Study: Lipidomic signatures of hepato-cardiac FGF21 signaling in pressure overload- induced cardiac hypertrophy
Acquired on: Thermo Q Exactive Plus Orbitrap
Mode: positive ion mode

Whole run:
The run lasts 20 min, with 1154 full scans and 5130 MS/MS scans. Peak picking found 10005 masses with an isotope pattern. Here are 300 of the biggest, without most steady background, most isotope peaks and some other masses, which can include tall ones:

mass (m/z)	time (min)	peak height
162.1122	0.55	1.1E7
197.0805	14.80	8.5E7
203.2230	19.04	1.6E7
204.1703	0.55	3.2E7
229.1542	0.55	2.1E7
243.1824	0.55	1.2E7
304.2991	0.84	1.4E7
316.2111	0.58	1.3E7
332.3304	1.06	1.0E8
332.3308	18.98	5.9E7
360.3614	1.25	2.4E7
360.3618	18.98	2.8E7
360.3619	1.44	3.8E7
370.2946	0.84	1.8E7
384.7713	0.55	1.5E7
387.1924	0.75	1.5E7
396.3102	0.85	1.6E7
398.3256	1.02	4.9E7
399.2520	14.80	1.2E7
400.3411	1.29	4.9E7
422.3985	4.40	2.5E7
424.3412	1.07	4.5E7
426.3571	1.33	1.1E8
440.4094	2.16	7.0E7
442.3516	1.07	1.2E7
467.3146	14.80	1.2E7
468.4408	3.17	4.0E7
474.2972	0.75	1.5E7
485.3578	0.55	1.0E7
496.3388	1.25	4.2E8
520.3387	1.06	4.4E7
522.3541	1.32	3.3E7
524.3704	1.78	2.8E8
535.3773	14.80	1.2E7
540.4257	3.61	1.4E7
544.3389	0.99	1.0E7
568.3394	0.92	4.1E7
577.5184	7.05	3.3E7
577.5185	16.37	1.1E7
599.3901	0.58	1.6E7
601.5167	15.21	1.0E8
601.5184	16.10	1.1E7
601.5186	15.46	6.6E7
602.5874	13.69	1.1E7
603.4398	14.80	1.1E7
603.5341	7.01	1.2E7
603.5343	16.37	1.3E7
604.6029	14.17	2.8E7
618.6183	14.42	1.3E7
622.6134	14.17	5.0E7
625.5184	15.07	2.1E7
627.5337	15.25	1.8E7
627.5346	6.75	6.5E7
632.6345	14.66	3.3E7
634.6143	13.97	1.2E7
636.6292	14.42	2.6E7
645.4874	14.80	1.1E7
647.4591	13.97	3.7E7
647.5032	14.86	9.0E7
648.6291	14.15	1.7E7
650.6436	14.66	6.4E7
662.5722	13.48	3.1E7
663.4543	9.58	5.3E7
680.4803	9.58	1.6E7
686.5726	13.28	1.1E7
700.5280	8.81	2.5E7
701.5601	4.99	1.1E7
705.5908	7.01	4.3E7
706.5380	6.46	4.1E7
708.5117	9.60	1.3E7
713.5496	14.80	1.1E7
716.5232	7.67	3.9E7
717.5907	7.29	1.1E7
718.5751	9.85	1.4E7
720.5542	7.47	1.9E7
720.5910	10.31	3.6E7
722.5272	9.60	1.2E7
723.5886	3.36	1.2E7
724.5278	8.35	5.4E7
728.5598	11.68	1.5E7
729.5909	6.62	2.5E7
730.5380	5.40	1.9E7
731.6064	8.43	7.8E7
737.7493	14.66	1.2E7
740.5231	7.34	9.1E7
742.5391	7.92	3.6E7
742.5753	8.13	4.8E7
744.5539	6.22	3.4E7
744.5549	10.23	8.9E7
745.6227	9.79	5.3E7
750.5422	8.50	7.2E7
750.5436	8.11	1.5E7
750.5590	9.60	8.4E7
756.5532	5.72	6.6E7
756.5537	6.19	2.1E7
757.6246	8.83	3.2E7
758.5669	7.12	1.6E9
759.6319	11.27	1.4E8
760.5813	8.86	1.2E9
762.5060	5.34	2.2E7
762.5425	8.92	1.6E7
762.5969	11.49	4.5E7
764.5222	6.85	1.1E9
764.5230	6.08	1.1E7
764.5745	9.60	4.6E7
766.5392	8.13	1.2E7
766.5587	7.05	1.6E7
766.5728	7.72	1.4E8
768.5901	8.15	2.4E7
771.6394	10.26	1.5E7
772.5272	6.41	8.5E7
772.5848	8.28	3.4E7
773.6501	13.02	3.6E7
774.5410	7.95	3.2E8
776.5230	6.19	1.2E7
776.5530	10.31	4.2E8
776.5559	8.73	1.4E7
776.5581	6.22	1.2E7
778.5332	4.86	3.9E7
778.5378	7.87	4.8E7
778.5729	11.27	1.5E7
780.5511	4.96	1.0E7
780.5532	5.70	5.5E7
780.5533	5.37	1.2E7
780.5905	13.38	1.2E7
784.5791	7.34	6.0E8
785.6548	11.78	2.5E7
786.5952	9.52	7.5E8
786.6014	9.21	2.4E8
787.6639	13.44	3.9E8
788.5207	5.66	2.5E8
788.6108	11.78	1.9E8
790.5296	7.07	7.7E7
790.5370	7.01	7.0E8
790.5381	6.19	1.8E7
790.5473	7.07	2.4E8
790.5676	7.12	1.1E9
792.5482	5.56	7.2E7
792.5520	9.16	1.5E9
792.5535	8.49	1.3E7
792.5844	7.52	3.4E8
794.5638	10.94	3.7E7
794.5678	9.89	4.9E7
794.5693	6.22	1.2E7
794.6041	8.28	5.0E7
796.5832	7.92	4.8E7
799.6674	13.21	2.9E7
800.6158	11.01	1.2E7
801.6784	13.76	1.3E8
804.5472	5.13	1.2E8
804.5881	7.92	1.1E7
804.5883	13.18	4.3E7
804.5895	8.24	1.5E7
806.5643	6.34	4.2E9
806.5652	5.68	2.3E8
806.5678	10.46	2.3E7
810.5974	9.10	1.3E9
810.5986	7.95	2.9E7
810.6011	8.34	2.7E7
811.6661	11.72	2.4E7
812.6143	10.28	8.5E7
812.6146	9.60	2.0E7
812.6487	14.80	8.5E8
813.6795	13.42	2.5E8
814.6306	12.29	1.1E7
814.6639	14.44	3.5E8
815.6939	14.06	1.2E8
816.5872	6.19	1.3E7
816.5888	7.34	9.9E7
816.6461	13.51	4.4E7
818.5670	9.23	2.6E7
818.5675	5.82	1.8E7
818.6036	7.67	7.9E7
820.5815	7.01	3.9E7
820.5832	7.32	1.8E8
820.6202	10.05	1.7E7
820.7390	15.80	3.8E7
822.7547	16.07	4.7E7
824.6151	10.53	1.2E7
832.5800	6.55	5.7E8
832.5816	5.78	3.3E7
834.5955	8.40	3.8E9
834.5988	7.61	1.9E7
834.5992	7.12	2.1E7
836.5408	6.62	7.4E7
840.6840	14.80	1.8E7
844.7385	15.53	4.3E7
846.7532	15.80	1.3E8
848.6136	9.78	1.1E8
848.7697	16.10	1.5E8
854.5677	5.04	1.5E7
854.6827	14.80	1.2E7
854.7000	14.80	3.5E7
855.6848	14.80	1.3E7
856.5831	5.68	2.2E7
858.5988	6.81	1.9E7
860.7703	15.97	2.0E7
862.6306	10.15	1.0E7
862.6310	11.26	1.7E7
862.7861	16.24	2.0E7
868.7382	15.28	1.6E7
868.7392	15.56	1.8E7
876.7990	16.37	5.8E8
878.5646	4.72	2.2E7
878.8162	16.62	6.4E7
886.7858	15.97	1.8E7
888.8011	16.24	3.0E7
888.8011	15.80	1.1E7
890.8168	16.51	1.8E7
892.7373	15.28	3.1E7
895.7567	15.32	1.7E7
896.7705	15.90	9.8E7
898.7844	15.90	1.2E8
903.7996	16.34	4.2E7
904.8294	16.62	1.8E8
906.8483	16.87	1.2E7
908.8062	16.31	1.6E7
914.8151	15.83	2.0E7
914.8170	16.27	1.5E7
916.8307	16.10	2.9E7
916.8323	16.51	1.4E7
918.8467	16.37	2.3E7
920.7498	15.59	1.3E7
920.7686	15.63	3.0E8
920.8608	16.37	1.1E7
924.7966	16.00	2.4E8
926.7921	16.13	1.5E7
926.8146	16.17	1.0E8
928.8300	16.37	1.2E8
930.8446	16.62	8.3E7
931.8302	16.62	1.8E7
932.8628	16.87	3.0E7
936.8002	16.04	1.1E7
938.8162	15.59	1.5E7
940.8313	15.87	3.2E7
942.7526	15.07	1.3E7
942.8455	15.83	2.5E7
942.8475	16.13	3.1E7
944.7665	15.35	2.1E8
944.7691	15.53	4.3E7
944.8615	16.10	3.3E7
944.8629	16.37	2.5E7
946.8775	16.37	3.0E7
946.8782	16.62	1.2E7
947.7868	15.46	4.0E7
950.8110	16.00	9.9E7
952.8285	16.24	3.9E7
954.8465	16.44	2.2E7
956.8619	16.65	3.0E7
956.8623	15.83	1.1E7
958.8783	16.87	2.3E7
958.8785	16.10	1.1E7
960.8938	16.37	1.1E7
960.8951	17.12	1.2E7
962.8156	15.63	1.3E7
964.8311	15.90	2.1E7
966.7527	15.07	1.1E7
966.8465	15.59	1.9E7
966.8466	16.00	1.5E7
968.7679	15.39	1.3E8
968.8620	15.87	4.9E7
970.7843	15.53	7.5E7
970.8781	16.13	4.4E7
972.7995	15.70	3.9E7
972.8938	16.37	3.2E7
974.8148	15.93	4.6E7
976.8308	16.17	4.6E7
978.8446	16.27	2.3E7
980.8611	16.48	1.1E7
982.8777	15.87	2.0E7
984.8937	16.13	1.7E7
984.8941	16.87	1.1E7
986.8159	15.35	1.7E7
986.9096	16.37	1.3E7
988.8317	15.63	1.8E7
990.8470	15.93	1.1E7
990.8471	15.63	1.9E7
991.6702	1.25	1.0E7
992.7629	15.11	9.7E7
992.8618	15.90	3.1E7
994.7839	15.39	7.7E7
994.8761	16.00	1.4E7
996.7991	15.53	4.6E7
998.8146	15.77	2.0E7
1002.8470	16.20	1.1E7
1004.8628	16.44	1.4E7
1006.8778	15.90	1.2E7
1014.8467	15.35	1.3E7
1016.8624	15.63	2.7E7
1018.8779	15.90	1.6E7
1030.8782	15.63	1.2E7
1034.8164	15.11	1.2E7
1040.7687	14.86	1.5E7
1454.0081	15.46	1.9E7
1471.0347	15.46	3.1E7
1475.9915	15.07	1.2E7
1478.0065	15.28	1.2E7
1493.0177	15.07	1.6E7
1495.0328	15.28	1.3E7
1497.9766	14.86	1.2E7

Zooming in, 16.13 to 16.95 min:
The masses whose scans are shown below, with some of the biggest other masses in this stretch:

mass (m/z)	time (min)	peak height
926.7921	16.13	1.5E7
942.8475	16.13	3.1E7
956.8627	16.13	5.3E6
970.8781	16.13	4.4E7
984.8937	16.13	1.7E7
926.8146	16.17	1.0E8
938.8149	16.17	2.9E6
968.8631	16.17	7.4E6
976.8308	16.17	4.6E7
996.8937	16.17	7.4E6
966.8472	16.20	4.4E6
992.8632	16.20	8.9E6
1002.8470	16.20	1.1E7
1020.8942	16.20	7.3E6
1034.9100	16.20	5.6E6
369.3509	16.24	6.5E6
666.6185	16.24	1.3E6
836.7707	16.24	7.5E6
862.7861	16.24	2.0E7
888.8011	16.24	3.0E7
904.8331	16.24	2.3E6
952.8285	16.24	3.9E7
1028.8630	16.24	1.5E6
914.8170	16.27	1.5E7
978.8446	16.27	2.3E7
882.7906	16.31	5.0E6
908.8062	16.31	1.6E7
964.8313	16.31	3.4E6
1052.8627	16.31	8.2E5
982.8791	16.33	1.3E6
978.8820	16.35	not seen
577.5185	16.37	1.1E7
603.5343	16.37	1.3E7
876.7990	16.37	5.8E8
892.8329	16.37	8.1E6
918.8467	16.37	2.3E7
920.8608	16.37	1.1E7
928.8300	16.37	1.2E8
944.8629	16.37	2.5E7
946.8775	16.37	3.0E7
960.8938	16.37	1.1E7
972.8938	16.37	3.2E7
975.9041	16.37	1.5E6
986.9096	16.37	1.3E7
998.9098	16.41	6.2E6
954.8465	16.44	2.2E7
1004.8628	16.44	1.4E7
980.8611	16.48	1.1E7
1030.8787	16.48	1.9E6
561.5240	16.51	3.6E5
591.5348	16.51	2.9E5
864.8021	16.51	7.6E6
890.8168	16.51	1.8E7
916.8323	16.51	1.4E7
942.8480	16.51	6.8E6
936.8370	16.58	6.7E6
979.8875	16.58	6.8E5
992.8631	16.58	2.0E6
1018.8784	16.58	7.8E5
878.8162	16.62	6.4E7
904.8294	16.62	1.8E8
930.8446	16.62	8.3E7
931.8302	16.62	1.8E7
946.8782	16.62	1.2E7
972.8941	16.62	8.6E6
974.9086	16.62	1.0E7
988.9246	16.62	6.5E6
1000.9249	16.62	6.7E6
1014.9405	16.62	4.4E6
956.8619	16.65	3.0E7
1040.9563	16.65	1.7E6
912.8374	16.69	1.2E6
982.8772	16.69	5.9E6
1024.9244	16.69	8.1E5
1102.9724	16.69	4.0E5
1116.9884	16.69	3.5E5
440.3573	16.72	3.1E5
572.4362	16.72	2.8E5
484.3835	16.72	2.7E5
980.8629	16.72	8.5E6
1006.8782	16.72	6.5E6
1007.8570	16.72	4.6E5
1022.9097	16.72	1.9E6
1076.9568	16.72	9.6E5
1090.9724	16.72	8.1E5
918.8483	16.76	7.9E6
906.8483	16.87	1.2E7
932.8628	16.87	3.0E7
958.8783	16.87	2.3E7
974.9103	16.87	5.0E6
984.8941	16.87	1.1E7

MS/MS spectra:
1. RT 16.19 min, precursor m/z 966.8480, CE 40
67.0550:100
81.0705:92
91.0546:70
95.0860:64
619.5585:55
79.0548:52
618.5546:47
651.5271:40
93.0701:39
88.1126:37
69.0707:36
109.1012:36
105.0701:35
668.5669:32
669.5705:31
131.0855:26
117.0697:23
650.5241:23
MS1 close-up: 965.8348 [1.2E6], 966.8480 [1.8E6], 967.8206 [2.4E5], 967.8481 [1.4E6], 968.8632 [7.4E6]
Composition C62H112NO6+; not identified further. Class: Glycerolipids.
Peak assignments:
- 67.0550: C5H7+
- 69.0707: C5H9+
- 79.0548: C6H7+
- 81.0705: C6H9+
- 91.0546: C7H7+
- 93.0701: C7H9+
- 95.0860: C7H11+
- 105.0701: C8H9+
- 109.1012: C8H13+
- 117.0697: C9H9+
- 131.0855: C10H11+
- 619.5585: C39H73NO4+•
- 651.5271: C42H69NO4+•
- 668.5669: C43H74NO4+
- 669.5705: C43H75NO4+•

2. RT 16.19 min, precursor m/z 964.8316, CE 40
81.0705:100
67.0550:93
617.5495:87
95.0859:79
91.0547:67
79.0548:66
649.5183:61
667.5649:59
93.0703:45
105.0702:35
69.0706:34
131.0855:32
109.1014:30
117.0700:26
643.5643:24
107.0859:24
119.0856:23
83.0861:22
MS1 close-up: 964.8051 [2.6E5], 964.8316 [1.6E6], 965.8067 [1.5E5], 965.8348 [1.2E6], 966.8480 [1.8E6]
Likely formula C62H106O6 ([M+NH4]+, ion C62H110NO6+). Class: Glycerolipids.
Peak assignments:
- 67.0550: C5H7+
- 69.0706: C5H9+
- 79.0548: C6H7+
- 81.0705: C6H9+
- 83.0861: C6H11+
- 91.0547: C7H7+
- 93.0703: C7H9+
- 95.0859: C7H11+
- 105.0702: C8H9+
- 107.0859: C8H11+
- 109.1014: C8H13+
- 117.0700: C9H9+
- 119.0856: C9H11+
- 131.0855: C10H11+
- 617.5495: C40H73O4+
- 643.5643: C42H75O4+
- 649.5183: C43H69O4+
- 667.5649: C44H75O4+

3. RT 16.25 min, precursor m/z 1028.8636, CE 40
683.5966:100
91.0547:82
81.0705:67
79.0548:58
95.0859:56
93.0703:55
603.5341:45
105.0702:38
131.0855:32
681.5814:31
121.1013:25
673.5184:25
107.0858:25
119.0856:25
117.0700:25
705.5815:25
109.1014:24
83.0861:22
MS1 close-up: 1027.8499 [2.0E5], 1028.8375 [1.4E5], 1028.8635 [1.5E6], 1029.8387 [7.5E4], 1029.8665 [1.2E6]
Composition C67H114NO6+; not identified further. Class: Glycerolipids.
Peak assignments:
- 79.0548: C6H7+
- 81.0705: C6H9+
- 83.0861: C6H11+
- 91.0547: C7H7+
- 93.0703: C7H9+
- 95.0859: C7H11+
- 105.0702: C8H9+
- 107.0858: C8H11+
- 109.1014: C8H13+
- 117.0700: C9H9+
- 119.0856: C9H11+
- 121.1013: C9H13+
- 131.0855: C10H11+
- 603.5341: C39H71O4+
- 673.5184: C45H69O4+
- 681.5814: C45H77O4+
- 683.5966: C45H79O4+
- 705.5815: C47H77O4+

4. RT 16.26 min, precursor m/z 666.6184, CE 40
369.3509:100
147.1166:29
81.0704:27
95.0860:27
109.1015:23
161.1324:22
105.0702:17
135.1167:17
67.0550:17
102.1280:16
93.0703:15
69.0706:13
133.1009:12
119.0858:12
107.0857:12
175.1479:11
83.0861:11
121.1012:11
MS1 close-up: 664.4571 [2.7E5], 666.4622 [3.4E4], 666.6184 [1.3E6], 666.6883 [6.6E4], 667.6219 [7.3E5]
Composition C45H80NO2+; not identified further. Class: Steroids and steroid derivatives.
Peak assignments:
- 67.0550: C5H7+
- 69.0706: C5H9+
- 81.0704: C6H9+
- 83.0861: C6H11+
- 93.0703: C7H9+
- 95.0860: C7H11+
- 105.0702: C8H9+
- 107.0857: C8H11+
- 109.1015: C8H13+
- 119.0858: C9H11+
- 121.1012: C9H13+
- 133.1009: C10H13+
- 135.1167: C10H15+
- 147.1166: C11H15+
- 161.1324: C12H17+
- 175.1479: C13H19+
- 369.3509: C27H45+

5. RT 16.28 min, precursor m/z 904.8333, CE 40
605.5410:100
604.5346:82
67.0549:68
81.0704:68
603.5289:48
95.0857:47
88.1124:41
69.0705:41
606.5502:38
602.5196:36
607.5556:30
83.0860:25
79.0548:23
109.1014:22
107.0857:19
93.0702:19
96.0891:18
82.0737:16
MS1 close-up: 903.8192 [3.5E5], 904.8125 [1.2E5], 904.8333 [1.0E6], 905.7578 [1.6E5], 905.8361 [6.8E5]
Composition C57H110NO6+; not identified further.
Peak assignments:
- 67.0549: C5H7+
- 69.0705: C5H9+
- 79.0548: C6H7+
- 81.0704: C6H9+
- 83.0860: C6H11+
- 93.0702: C7H9+
- 95.0857: C7H11+
- 107.0857: C8H11+
- 109.1014: C8H13+
- 604.5346: C38H70NO4+
- 605.5410: C38H71NO4+•
- 606.5502: C38H72NO4+

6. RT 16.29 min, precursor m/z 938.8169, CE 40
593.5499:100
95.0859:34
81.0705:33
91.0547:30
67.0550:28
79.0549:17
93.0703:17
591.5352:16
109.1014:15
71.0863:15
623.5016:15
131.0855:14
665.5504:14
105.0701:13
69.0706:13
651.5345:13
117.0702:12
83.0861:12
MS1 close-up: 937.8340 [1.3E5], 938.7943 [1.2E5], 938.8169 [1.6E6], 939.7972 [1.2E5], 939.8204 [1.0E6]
triacylglycerol; TG 57:6; C60H104O6; [M+NH4]+. Sum composition; the individual chains are not resolved.
Peak assignments:
- 67.0550: C5H7+
- 69.0706: C5H9+
- 71.0863: C5H11+
- 79.0549: C6H7+
- 81.0705: C6H9+
- 83.0861: C6H11+
- 91.0547: C7H7+
- 93.0703: C7H9+
- 95.0859: C7H11+
- 105.0701: C8H9+
- 109.1014: C8H13+
- 117.0702: C9H9+
- 131.0855: C10H11+
- 591.5352: C38H71O4+
- 593.5499: C38H73O4+
- 623.5016: C41H67O4+
- 651.5345: C43H71O4+
- 665.5504: C44H73O4+

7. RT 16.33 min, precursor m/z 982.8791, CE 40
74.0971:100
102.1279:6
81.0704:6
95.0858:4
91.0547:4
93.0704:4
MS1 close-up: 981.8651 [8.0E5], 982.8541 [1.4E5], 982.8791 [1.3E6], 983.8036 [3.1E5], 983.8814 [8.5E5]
Composition C63H116NO6+; not identified further. Class: Glycerolipids.
Peak assignments:
- 81.0704: C6H9+
- 95.0858: C7H11+

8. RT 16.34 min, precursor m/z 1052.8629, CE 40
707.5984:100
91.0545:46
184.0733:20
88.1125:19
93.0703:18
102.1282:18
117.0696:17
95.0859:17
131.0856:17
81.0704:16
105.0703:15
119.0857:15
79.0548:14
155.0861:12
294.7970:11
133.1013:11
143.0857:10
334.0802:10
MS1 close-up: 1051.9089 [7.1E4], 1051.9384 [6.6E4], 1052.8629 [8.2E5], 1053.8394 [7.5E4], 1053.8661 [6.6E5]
Likely formula C69H110O6 ([M+NH4]+, ion C69H114NO6+). Class: Glycerolipids.
Peak assignments:
- 79.0548: C6H7+
- 81.0704: C6H9+
- 91.0545: C7H7+
- 93.0703: C7H9+
- 95.0859: C7H11+
- 105.0703: C8H9+
- 117.0696: C9H9+
- 119.0857: C9H11+
- 131.0856: C10H11+
- 133.1013: C10H13+
- 143.0857: C11H11+
- 155.0861: C12H11+
- 707.5984: C47H79O4+

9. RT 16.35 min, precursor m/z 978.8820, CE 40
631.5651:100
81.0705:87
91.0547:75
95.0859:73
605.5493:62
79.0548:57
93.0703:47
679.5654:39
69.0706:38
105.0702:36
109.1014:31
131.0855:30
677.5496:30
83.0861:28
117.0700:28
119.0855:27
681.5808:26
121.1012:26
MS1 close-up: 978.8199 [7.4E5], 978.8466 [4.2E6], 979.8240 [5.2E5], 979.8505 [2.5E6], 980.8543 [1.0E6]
Best ion formula, uncertain: C64H116NO5+. This ion alone may not settle the call.
Peak assignments:
- 69.0706: C5H9+
- 79.0548: C6H7+
- 81.0705: C6H9+
- 83.0861: C6H11+
- 91.0547: C7H7+
- 93.0703: C7H9+
- 95.0859: C7H11+
- 105.0702: C8H9+
- 109.1014: C8H13+
- 117.0700: C9H9+
- 119.0855: C9H11+
- 121.1012: C9H13+
- 131.0855: C10H11+
- 605.5493: C39H73O4+
- 631.5651: C41H75O4+
- 679.5654: C45H75O4+
- 681.5808: C45H77O4+

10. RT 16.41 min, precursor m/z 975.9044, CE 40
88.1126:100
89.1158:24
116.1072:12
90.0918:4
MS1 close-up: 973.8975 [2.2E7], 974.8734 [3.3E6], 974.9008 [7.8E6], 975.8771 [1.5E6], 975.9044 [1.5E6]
Composition C61H119N2O6+; not identified further. This ion alone may not settle the call.
Peak assignments:
- 88.1126: C5H14N+
- 116.1072: C6H14NO+

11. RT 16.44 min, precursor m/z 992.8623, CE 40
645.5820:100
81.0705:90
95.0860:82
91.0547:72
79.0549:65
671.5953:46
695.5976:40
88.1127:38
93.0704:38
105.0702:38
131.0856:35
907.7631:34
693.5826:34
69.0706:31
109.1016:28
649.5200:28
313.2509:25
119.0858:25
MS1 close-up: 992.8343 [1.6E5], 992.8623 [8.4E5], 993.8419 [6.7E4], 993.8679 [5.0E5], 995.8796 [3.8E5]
Composition C64H114NO6+; not identified further.
Peak assignments:
- 69.0706: C5H9+
- 79.0549: C6H7+
- 81.0705: C6H9+
- 91.0547: C7H7+
- 93.0704: C7H9+
- 95.0860: C7H11+
- 105.0702: C8H9+
- 109.1016: C8H13+
- 119.0858: C9H11+
- 131.0856: C10H11+
- 645.5820: C42H77O4+
- 649.5200: C43H69O4+
- 693.5826: C46H77O4+
- 695.5976: C46H79O4+
- 907.7631: C58H101NO6+•

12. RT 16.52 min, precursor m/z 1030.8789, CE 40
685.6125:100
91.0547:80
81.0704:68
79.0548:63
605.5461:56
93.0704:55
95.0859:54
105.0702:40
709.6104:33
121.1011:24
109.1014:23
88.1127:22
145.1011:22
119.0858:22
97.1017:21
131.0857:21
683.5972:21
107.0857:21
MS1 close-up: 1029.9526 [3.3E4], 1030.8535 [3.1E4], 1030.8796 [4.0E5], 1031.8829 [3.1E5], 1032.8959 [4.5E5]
Composition C67H116NO6+; not identified further. Class: Glycerolipids.
Peak assignments:
- 79.0548: C6H7+
- 81.0704: C6H9+
- 91.0547: C7H7+
- 93.0704: C7H9+
- 95.0859: C7H11+
- 97.1017: C7H13+
- 105.0702: C8H9+
- 107.0857: C8H11+
- 109.1014: C8H13+
- 119.0858: C9H11+
- 121.1011: C9H13+
- 131.0857: C10H11+
- 145.1011: C11H13+
- 683.5972: C45H79O4+
- 685.6125: C45H81O4+

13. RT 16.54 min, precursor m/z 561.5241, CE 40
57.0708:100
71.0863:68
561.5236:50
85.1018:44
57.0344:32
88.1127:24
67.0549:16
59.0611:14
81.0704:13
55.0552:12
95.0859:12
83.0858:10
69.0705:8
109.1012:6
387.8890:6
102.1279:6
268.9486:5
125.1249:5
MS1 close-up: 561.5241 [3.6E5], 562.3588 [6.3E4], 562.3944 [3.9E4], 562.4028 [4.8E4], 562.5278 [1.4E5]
Precursor ion composition C37H69O3+; no structure assigned.
Peak assignments:
- 55.0552: C4H7+
- 57.0344: C3H5O+
- 57.0708: C4H9+
- 67.0549: C5H7+
- 69.0705: C5H9+
- 71.0863: C5H11+
- 81.0704: C6H9+
- 83.0858: C6H11+
- 85.1018: C6H13+
- 95.0859: C7H11+
- 109.1012: C8H13+
- 561.5236: precursor

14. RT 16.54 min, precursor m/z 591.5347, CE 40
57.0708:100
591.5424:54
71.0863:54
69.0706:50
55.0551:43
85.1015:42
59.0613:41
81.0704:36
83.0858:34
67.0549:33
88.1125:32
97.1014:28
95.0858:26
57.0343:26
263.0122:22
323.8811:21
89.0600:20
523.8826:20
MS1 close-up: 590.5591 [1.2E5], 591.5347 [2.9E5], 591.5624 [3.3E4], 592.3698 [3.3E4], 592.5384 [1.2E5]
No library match. Formula: undetermined. Low-mass fragments fit 97.1014 C7H13+, 95.0858 C7H11+, 89.0600 C4H9O2+, 88.1125 C5H14N+, 85.1015 C6H13+, 83.0858 C6H11+, 81.0704 C6H9+, 71.0863 C5H11+, 69.0706 C5H9+, 67.0549 C5H7+, 59.0613 C2H7N2+, 57.0708 C4H9+, 57.0343 C3H5O+, 55.0551 C4H7+. Commonly read as 89.0600 (polyethylene glycol unit), though other structures fit.

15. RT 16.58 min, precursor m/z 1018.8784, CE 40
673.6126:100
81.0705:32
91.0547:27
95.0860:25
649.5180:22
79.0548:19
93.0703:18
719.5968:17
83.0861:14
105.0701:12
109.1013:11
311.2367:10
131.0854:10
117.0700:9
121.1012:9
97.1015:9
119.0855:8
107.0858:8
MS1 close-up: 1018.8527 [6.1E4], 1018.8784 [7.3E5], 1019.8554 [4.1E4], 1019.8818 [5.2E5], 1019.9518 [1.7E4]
Likely formula C66H112O6 ([M+NH4]+, ion C66H116NO6+). Class: Glycerolipids.
Peak assignments:
- 79.0548: C6H7+
- 81.0705: C6H9+
- 83.0861: C6H11+
- 91.0547: C7H7+
- 93.0703: C7H9+
- 95.0860: C7H11+
- 97.1015: C7H13+
- 105.0701: C8H9+
- 107.0858: C8H11+
- 109.1013: C8H13+
- 117.0700: C9H9+
- 119.0855: C9H11+
- 121.1012: C9H13+
- 131.0854: C10H11+
- 311.2367: C22H31O+
- 649.5180: C43H69O4+
- 673.6126: C44H81O4+
- 719.5968: C48H79O4+

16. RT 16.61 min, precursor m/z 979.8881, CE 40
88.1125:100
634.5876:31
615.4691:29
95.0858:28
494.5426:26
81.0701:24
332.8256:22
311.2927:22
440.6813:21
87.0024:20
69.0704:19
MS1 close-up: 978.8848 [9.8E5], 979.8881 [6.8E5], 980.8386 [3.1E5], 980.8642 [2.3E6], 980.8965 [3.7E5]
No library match. Formula: undetermined. Low-mass fragments fit 95.0858 C7H11+, 88.1125 C5H14N+, 81.0701 C6H9+, 69.0704 C5H9+.

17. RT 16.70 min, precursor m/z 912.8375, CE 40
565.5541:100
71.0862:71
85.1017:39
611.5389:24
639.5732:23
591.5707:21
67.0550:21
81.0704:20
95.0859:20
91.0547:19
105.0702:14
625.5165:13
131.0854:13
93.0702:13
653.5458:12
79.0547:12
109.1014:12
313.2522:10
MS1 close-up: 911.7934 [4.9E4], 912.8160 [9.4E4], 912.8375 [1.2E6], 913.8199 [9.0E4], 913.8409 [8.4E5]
Best ion formula, uncertain: C59H110NO5+.
Peak assignments:
- 67.0550: C5H7+
- 71.0862: C5H11+
- 79.0547: C6H7+
- 81.0704: C6H9+
- 85.1017: C6H13+
- 91.0547: C7H7+
- 93.0702: C7H9+
- 95.0859: C7H11+
- 105.0702: C8H9+
- 109.1014: C8H13+
- 131.0854: C10H11+
- 313.2522: C22H33O+
- 565.5541: C37H73O3+
- 591.5707: C39H75O3+
- 611.5389: C41H71O3+
- 639.5732: C43H75O3+

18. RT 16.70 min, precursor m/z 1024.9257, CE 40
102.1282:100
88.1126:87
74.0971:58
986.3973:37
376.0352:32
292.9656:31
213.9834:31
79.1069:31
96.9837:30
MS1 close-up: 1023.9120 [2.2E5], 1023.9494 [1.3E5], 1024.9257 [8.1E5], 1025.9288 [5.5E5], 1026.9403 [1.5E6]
Best ion formula, uncertain: C66H122NO6+.

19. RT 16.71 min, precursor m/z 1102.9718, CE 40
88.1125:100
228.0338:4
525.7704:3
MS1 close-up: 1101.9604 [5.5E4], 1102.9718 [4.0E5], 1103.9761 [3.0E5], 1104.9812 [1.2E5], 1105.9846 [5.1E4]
Best ion formula, uncertain: C72H128NO6+. A better scan would help confirm this.

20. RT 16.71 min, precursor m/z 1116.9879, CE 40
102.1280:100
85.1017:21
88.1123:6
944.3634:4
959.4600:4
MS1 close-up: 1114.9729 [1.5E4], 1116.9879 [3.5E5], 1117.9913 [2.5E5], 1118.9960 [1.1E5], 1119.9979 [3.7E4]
Best ion formula, uncertain: C73H130NO6+.
Peak assignments:
- 85.1017: C6H13+

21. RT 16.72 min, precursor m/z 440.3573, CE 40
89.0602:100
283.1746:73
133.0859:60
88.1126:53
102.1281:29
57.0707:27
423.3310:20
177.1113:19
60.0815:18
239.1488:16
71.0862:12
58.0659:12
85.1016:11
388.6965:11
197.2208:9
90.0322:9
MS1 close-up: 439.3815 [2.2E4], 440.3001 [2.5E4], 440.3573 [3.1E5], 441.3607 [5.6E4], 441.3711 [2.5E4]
Best ion formula, uncertain: C22H50NO7+. Class: Organooxygen compounds.
Peak assignments:
- 57.0707: C4H9+
- 71.0862: C5H11+
- 85.1016: C6H13+
- 89.0602: C4H9O2+
- 133.0859: C6H13O3+
- 239.1488: C10H23O6+
- 283.1746: C12H27O7+
- 423.3310: C22H47O7+ (NH3 lost)

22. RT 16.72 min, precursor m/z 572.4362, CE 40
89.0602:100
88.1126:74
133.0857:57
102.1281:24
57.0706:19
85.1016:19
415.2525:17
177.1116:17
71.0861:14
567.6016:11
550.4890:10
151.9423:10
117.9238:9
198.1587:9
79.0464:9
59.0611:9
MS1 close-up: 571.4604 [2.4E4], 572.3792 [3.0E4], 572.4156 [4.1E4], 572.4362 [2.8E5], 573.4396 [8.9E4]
Composition C28H62NO10+; not identified further. Class: Organooxygen compounds. A better scan would help confirm this.
Peak assignments:
- 57.0706: C4H9+
- 71.0861: C5H11+
- 85.1016: C6H13+
- 89.0602: C4H9O2+
- 133.0857: C6H13O3+

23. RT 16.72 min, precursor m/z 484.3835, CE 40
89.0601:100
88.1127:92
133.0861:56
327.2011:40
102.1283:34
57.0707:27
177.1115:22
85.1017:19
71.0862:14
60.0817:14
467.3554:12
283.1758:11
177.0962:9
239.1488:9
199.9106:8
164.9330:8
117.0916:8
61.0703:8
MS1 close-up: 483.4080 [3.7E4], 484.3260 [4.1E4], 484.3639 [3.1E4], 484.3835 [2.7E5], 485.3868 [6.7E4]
Best ion formula, uncertain: C24H54NO8+. Class: Organooxygen compounds.
Peak assignments:
- 57.0707: C4H9+
- 71.0862: C5H11+
- 85.1017: C6H13+
- 89.0601: C4H9O2+
- 117.0916: C6H13O2+
- 133.0861: C6H13O3+
- 239.1488: C10H23O6+
- 283.1758: C12H27O7+
- 327.2011: C14H31O8+

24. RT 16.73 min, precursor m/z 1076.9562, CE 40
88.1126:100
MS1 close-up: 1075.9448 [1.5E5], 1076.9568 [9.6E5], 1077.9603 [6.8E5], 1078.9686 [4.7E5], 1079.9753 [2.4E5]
Best ion formula, uncertain: C68H127NNaO6+. This ion alone may not settle the call.
Peak assignments:
- 88.1126: C5H14N+

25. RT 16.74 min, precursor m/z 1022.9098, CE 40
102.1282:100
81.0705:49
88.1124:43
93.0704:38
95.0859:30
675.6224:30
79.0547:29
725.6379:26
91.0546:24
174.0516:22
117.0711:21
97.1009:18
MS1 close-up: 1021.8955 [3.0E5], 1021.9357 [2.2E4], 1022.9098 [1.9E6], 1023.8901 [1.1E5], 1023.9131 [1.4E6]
Best ion formula, uncertain: C66H120NO6+.
Peak assignments:
- 79.0547: C6H7+
- 81.0705: C6H9+
- 91.0546: C7H7+
- 93.0704: C7H9+
- 95.0859: C7H11+
- 97.1009: C7H13+
- 117.0711: C9H9+
- 725.6379: C47H83NO4+•

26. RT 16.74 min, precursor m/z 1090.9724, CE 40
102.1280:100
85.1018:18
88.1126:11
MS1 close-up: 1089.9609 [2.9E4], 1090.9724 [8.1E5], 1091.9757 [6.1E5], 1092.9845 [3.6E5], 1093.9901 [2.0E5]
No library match. Formula: undetermined. Low-mass fragments fit 102.1280 C6H16N+, 88.1126 C5H14N+, 85.1018 C6H13+.

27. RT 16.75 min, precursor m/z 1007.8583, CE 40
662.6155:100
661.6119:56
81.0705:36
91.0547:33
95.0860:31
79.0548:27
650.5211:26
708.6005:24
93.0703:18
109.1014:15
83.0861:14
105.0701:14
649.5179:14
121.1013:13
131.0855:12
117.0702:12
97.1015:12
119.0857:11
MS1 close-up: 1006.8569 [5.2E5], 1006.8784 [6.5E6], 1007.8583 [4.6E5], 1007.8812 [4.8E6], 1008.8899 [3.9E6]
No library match. Formula: undetermined. Low-mass fragments fit 131.0855 C10H11+, 121.1013 C9H13+, 119.0857 C9H11+, 117.0702 C9H9+, 109.1014 C8H13+, 105.0701 C8H9+, 97.1015 C7H13+, 95.0860 C7H11+, 93.0703 C7H9+, 91.0547 C7H7+, 83.0861 C6H11+, 81.0705 C6H9+, 79.0548 C6H7+. Commonly read as 91.0547 (benzyl or tropylium), though other structures fit. The spectrum may be mixed.

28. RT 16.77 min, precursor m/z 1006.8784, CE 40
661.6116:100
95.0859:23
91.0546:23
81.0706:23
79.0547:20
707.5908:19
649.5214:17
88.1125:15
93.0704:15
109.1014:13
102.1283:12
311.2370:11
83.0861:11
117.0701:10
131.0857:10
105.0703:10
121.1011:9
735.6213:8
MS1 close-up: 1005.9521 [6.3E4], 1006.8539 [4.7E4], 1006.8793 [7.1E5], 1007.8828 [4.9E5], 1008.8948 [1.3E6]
Composition C65H116NO6+; not identified further. Class: Glycerolipids.
Peak assignments:
- 79.0547: C6H7+
- 81.0706: C6H9+
- 83.0861: C6H11+
- 91.0546: C7H7+
- 93.0704: C7H9+
- 95.0859: C7H11+
- 105.0703: C8H9+
- 109.1014: C8H13+
- 117.0701: C9H9+
- 121.1011: C9H13+
- 131.0857: C10H11+
- 311.2370: C22H31O+
- 649.5214: C43H69O4+
- 661.6116: C43H81O4+
- 707.5908: C46H77NO4+•

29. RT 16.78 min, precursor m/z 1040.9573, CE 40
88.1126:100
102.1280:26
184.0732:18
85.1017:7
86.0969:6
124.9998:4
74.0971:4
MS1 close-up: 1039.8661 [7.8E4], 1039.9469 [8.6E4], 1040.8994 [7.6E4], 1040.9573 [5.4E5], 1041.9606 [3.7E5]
Best ion formula, uncertain: C67H126NO6+. Class: Glycerolipids.
Peak assignments:
- 85.1017: C6H13+

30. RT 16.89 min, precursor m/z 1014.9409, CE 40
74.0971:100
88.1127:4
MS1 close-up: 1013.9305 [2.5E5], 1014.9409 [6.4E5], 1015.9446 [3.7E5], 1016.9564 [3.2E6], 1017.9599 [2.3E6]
Composition C65H124NO6+; not identified further. A better scan would help confirm this.

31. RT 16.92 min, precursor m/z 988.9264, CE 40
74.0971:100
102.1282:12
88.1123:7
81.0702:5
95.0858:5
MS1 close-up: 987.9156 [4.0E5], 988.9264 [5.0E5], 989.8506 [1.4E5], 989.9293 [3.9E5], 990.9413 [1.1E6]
Best ion formula, uncertain: C63H122NO6+. Class: Glycerolipids.
Peak assignments:
- 81.0702: C6H9+
- 95.0858: C7H11+

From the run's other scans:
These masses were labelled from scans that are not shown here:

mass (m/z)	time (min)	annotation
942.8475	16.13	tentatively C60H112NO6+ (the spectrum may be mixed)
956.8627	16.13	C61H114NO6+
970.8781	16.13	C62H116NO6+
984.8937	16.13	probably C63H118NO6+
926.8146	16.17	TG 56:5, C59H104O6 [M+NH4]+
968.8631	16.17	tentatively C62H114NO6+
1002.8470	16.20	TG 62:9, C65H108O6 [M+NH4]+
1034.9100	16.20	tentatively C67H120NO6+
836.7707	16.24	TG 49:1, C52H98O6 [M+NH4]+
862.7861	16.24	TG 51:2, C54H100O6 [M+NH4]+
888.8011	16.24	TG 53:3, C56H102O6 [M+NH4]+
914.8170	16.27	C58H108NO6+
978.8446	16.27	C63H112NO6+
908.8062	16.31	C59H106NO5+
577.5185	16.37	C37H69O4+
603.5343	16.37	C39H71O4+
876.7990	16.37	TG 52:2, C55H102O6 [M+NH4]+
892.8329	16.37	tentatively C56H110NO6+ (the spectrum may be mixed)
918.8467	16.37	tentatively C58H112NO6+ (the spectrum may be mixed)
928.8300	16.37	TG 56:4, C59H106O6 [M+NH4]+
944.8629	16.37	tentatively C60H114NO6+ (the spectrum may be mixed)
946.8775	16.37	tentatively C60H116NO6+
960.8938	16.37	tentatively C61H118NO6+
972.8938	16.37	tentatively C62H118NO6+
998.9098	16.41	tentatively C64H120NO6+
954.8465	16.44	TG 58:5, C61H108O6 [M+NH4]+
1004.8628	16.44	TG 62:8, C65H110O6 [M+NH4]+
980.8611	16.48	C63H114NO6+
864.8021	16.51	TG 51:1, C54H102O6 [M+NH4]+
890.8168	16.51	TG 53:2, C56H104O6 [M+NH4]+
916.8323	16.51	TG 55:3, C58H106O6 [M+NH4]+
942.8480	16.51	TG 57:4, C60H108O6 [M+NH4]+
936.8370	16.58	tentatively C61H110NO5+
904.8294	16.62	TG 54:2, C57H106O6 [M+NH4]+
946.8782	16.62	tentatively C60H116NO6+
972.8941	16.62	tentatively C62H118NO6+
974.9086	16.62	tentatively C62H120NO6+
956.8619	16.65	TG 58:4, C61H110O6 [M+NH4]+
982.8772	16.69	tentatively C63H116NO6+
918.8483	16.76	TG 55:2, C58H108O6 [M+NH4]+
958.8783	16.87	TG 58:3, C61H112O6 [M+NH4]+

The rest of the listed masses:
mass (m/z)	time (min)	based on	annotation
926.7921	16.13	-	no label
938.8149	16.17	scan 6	TG 57:6, C60H104O6 [M+NH4]+
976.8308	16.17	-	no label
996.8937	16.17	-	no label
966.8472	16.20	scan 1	C62H112NO6+
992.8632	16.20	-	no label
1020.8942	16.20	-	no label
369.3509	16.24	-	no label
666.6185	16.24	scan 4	C45H80NO2+
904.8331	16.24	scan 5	C57H110NO6+
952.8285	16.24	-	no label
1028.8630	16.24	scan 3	C67H114NO6+
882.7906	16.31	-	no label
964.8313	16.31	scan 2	probably C62H106O6 [M+NH4]+
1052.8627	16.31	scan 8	probably C69H110O6 [M+NH4]+
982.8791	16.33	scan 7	C63H116NO6+
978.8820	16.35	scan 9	tentatively C64H116NO5+ (not in the survey scan, so doubtful)
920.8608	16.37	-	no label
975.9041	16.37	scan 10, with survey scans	probably an isotope peak of 972.8938, and not the ion that its scan alone suggests
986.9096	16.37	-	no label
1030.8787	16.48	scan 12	C67H116NO6+
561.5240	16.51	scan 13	C37H69O3+
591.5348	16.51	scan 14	no label
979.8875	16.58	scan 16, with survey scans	probably an isotope peak of 978.8846
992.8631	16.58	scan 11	C64H114NO6+
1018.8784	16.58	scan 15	probably C66H112O6 [M+NH4]+
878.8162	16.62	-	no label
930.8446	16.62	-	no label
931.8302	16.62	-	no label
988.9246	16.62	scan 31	tentatively C63H122NO6+
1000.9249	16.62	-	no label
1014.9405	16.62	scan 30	probably C65H124NO6+
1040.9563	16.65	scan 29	tentatively C67H126NO6+
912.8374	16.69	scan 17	tentatively C59H110NO5+
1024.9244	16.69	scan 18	tentatively C66H122NO6+
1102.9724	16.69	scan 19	tentatively C72H128NO6+
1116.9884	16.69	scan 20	tentatively C73H130NO6+
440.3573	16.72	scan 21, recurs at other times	tentatively C22H50NO7+ (perhaps background, or a peak's tail)
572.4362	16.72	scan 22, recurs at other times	probably C28H62NO10+ (perhaps background, or a peak's tail)
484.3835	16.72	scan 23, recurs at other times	tentatively C24H54NO8+ (perhaps background, or a peak's tail)
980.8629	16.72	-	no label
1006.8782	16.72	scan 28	C65H116NO6+
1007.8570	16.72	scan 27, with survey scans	probably an isotope peak of 1006.8548
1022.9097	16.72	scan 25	tentatively C66H120NO6+
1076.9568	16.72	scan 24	tentatively C68H127NNaO6+
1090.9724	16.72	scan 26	no label
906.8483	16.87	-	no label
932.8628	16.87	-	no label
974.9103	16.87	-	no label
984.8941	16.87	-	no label